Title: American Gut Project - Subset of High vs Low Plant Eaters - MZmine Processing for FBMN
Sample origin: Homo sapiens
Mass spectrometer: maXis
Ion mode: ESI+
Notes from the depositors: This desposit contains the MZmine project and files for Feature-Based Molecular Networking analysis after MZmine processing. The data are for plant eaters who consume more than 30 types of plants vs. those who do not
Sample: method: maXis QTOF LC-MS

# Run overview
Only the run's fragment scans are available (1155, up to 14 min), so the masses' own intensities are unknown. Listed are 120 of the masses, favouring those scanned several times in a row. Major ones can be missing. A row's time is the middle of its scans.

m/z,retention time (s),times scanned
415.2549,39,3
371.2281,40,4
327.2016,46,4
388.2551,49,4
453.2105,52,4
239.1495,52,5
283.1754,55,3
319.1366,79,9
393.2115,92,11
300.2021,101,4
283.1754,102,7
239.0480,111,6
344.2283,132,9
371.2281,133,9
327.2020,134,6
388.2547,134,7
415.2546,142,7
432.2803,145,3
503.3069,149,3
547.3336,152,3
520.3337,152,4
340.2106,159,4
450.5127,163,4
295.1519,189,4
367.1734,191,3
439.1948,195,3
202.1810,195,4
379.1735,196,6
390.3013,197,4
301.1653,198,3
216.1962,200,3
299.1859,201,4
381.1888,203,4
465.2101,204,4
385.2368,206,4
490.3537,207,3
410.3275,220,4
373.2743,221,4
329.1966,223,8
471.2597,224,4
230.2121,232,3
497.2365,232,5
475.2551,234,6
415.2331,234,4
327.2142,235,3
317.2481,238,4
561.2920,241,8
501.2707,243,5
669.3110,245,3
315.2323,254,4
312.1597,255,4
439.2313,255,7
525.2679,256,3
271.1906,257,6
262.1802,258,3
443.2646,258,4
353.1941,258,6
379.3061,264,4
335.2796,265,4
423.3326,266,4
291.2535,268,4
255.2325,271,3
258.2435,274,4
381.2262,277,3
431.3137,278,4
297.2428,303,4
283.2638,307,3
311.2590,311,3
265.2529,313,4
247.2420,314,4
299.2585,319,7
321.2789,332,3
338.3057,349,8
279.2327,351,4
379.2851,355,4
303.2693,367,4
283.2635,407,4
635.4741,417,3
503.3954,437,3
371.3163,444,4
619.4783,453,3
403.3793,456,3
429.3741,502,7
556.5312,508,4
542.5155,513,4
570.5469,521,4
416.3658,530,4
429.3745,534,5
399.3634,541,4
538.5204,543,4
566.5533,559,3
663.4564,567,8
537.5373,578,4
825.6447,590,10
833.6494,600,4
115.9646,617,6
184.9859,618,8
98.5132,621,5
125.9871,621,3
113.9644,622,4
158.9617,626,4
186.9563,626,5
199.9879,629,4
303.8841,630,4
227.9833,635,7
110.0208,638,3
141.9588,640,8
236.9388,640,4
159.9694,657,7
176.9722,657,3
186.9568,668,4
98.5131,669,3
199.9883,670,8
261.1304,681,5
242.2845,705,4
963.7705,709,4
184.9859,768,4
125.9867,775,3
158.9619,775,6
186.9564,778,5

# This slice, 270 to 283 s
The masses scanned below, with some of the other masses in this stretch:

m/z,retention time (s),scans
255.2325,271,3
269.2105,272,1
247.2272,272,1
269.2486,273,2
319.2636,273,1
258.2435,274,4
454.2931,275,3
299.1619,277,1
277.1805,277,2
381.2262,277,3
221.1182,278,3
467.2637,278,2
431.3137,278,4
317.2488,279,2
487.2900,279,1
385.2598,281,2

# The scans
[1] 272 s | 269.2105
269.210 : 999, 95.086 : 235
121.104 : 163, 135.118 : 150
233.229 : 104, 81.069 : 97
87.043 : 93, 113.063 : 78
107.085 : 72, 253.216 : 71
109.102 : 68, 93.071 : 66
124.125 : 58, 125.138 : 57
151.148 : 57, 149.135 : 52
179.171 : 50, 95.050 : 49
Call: Fragments with one fitting formula: 151.148 C11H19+, 109.102 C8H13+, 95.086 C7H11+, 95.050 C6H7O+, 93.071 C7H9+.

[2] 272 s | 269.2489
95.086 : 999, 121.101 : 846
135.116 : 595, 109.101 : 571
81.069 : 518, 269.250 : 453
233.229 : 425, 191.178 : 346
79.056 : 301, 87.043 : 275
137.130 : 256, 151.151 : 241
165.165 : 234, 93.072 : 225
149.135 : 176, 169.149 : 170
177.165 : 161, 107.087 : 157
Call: Ion formula probably C17H33O2+. This scan alone may not settle the call.
Peak formulas, by exact mass:
  269.250 = C17H33O2+ precursor
  165.165 = C12H21+
  135.116 = C10H15+
  121.101 = C9H13+
  109.101 = C8H13+
  95.086 = C7H11+
  81.069 = C6H9+

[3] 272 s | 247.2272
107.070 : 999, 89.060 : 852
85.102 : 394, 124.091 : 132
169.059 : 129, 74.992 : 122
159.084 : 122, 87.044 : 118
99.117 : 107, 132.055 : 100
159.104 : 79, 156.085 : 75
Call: Fragments with one fitting formula: 99.117 C7H15+, 89.060 C4H9O2+.

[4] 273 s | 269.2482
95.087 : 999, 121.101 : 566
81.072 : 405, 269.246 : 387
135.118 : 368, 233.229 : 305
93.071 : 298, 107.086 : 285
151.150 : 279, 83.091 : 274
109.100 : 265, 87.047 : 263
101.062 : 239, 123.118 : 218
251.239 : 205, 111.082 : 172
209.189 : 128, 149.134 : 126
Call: Composition C17H33O2+; not identified further. This scan alone may not settle the call.
Peak formulas, by exact mass:
  269.246 = C17H33O2+ precursor
  251.239 = C17H31O+ (H2O lost)
  135.118 = C10H15+
  123.118 = C9H15+
  121.101 = C9H13+
  107.086 = C8H11+
  95.087 = C7H11+
  93.071 = C7H9+

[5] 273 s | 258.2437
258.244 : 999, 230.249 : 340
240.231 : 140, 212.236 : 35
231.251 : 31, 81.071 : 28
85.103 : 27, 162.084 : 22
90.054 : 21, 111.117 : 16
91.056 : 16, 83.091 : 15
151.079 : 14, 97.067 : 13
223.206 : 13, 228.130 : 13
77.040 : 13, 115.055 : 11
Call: Ion formula probably C15H32NO2+. This scan alone may not settle the call.
Peak formulas, by exact mass:
  258.244 = C15H32NO2+ precursor
  230.249 = C14H32NO+ (CO lost)
  111.117 = C8H15+
  90.054 = C3H8NO2+
  81.071 = C6H9+

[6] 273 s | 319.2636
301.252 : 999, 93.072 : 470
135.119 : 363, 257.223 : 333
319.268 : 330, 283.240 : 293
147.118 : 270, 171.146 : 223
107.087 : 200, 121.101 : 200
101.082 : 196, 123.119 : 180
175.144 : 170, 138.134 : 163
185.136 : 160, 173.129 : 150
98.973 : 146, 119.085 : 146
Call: Composition C21H35O2+; not identified further. Some main peaks are unassigned, so the spectrum may be mixed.

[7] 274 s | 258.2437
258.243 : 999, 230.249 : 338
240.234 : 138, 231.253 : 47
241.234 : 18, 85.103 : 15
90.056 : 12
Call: Ion formula probably C15H32NO2+. This scan alone may not settle the call.
Peak formulas, by exact mass:
  258.243 = C15H32NO2+ precursor
  240.234 = C15H30NO+ (H2O lost)
  230.249 = C14H32NO+ (CO lost)

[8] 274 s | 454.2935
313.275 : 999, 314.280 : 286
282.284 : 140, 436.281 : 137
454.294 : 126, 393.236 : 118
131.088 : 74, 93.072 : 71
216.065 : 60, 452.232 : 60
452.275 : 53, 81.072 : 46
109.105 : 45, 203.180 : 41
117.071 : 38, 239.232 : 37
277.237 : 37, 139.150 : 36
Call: [M+H]+ of LPE 16:0, C21H44NO7P (rule-based lipid annotation).
Peak formulas, by exact mass:
  454.294 = C21H45NO7P+ precursor
  313.275 = C19H37O3+
  216.065 = C5H15NO6P+
  203.180 = C15H23+

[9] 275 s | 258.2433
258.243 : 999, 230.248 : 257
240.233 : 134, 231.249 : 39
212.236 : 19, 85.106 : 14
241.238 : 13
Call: Likely formula C15H31NO2 ([M+H]+, ion C15H32NO2+).
Peak formulas, by exact mass:
  258.243 = C15H32NO2+ precursor
  240.233 = C15H30NO+ (H2O lost)
  230.248 = C14H32NO+ (CO lost)

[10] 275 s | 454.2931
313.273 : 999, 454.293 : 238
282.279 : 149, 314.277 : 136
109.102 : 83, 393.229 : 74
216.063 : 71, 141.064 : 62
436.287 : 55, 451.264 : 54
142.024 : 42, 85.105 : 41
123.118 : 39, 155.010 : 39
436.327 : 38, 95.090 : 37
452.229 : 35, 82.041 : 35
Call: [M+H]+ of LPE 16:0, C21H44NO7P (rule-based lipid annotation).
Peak formulas, by exact mass:
  454.293 = C21H45NO7P+ precursor
  282.279 = C18H36NO+
  216.063 = C5H15NO6P+
  109.102 = C8H13+

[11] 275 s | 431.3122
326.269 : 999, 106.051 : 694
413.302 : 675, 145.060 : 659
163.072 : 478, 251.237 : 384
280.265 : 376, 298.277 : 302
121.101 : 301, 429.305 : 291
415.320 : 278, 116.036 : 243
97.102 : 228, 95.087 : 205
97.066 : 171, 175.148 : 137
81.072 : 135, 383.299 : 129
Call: Likely formula C22H42N2O6 ([M+H]+, ion C22H43N2O6+). Class: Carboxylic acids and derivatives.
Peak formulas, by exact mass:
  413.302 = C22H41N2O5+ (H2O lost)
  326.269 = C19H36NO3+
  280.265 = C18H34NO+
  251.237 = C17H31O+
  163.072 = C5H11N2O4+
  121.101 = C9H13+
  106.051 = C3H8NO3+
  97.102 = C7H13+
  95.087 = C7H11+

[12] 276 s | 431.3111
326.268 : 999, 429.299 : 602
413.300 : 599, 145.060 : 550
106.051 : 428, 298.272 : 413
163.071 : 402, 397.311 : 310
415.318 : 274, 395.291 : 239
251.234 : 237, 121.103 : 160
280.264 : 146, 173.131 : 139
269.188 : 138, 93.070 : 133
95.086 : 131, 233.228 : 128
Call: Composition C22H43N2O6+; not identified further. This scan alone may not settle the call.

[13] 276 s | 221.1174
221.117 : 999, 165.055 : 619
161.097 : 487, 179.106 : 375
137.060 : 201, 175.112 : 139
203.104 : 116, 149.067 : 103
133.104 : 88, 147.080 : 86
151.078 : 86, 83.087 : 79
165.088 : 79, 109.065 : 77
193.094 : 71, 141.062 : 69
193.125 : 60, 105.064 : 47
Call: Ion formula probably C13H17O3+. Possibly formed in the source.
Peak formulas, by exact mass:
  221.117 = C13H17O3+ precursor
  175.112 = C12H15O+ (CH2O2 lost)
  165.055 = C9H9O3+ (C4H8 lost)
  161.097 = C11H13O+ (C2H4O2 lost)
  147.080 = C10H11O+ (C3H6O2 lost)
  137.060 = C8H9O2+ (C5H8O lost)
  109.065 = C7H9O+
  83.087 = C6H11+

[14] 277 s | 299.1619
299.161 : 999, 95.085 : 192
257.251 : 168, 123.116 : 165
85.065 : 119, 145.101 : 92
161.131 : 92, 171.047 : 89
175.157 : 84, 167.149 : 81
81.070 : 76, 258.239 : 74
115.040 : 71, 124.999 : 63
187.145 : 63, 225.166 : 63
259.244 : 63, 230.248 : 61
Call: Fragments with one fitting formula: 95.085 C7H11+, 85.065 C5H9O+, 81.070 C6H9+.

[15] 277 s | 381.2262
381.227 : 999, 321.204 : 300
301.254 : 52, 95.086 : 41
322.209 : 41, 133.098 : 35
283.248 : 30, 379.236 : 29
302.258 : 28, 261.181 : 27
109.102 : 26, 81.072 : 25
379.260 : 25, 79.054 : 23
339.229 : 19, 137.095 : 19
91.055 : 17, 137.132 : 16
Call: Ion formula probably C19H34NaO6+. This scan alone may not settle the call.
Peak formulas, by exact mass:
  381.227 = C19H34NaO6+ precursor
  321.204 = C17H30NaO4+ (C2H4O2 lost)
  137.132 = C10H17+
  137.095 = C7H14NaO+
  109.102 = C8H13+
  95.086 = C7H11+
  91.055 = C7H7+
  79.054 = C6H7+

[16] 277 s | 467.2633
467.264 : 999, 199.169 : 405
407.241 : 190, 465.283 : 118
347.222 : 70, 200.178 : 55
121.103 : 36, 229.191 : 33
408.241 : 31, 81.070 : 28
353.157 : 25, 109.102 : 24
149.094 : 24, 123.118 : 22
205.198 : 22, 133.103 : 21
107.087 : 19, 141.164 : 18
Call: Likely formula C23H40O8 ([M+Na]+, ion C23H40NaO8+).
Peak formulas, by exact mass:
  467.264 = C23H40NaO8+ precursor
  407.241 = C21H36NaO6+ (C2H4O2 lost)
  353.157 = C16H26NaO7+
  199.169 = C12H23O2+
  149.094 = C8H14NaO+
  141.164 = C10H21+
  133.103 = C10H13+
  123.118 = C9H15+
  121.103 = C9H13+
  109.102 = C8H13+
  81.070 = C6H9+

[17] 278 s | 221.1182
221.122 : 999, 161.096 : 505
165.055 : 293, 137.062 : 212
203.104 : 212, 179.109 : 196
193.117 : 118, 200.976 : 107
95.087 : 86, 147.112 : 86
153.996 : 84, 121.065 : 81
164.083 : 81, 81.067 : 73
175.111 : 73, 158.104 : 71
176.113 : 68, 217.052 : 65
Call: Losses from the precursor: C2H2O to 179.109, C4H8 to 165.055, C2H4O2 to 161.096. Fragments with one fitting formula: 121.065 C8H9O+.

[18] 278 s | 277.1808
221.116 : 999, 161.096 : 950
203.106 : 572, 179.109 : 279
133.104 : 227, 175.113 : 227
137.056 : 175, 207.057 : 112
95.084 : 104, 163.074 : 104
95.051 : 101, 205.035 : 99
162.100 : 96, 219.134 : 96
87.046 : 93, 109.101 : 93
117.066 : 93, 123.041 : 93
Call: Composition C17H25O3+; not identified further.

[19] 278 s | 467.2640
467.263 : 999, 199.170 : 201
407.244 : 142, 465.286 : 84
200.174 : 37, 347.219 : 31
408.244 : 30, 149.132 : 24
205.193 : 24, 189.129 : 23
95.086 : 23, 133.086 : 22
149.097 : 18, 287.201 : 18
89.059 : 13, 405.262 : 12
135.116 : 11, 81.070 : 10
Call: Likely formula C23H40O8 ([M+Na]+, ion C23H40NaO8+).
Peak formulas, by exact mass:
  467.263 = C23H40NaO8+ precursor
  405.262 = C22H38NaO5+ (CH2O3 lost)
  347.219 = C19H32NaO4+
  199.170 = C12H23O2+
  149.132 = C11H17+
  149.097 = C10H13O+
  135.116 = C10H15+
  133.086 = C6H13O3+
  95.086 = C7H11+
  89.059 = C4H9O2+
  81.070 = C6H9+

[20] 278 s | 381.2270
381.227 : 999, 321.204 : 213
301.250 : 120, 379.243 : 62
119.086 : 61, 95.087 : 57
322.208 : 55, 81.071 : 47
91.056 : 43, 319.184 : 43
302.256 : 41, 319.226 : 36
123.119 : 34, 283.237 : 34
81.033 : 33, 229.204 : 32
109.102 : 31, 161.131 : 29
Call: Ion formula probably C19H34NaO6+. This scan alone may not settle the call.

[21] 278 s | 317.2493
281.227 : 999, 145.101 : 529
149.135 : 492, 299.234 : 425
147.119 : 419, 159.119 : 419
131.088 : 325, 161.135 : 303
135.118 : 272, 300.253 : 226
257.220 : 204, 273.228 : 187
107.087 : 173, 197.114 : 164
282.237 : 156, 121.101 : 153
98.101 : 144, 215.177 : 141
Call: Ion formula probably C21H33O2+. Some main peaks are unassigned, so the spectrum may be mixed.

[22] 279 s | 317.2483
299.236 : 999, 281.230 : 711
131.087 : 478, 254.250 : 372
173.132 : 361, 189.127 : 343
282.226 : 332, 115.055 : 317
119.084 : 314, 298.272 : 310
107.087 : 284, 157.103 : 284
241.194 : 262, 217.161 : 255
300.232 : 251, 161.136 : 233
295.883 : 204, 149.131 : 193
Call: Composition C21H33O2+; not identified further.

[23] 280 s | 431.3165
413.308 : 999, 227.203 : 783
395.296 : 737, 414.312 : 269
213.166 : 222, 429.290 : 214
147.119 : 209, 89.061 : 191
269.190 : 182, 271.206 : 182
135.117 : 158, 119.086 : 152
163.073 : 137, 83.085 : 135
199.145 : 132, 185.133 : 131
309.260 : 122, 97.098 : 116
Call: Composition C27H43O4+; not identified further.
Peak formulas, by exact mass:
  413.308 = C27H41O3+ (H2O lost)
  395.296 = C27H39O2+ (2 H2O lost)
  309.260 = C23H33+
  271.206 = C19H27O+
  269.190 = C19H25O+
  185.133 = C14H17+
  135.117 = C10H15+
  119.086 = C9H11+

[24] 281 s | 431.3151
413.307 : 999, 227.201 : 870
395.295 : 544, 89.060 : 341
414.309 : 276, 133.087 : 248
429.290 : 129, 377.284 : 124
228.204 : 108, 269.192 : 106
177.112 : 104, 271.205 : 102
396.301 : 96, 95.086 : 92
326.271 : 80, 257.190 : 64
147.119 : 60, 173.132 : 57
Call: Composition C27H43O4+; not identified further.
Peak formulas, by exact mass:
  413.307 = C27H41O3+ (H2O lost)
  395.295 = C27H39O2+ (2 H2O lost)
  377.284 = C27H37O+ (3 H2O lost)
  269.192 = C19H25O+
  257.190 = C18H25O+
  227.201 = C14H27O2+
  95.086 = C7H11+

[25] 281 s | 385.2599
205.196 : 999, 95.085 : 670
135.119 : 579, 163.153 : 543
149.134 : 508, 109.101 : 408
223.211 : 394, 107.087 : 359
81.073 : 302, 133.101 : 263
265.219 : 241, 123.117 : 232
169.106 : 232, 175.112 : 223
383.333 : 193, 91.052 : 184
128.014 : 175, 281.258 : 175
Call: Ion formula probably C21H37O6+. Some main peaks are unassigned, so the spectrum may be mixed.

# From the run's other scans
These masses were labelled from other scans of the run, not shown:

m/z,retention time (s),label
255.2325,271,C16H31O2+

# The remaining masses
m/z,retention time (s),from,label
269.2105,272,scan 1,no label
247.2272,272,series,"likely an ethoxylated polymer, in a series with steps of C2H4O"
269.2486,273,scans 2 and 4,tentatively C17H33O2+
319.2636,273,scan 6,probably C21H35O2+ (the spectrum may be mixed)
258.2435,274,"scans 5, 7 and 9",probably C15H31NO2 [M+H]+
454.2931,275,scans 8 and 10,"LPE 16:0, C21H44NO7P [M+H]+"
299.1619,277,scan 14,no label
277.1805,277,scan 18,probably C17H25O3+
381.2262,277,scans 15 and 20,tentatively C19H34NaO6+
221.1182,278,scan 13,tentatively C13H17O3+
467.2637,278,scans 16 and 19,probably C23H40O8 [M+Na]+
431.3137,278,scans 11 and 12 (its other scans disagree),probably C22H42N2O6 [M+H]+
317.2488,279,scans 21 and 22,tentatively C21H33O2+ (the spectrum may be mixed)
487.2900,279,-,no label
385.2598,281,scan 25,tentatively C21H37O6+ (the spectrum may be mixed)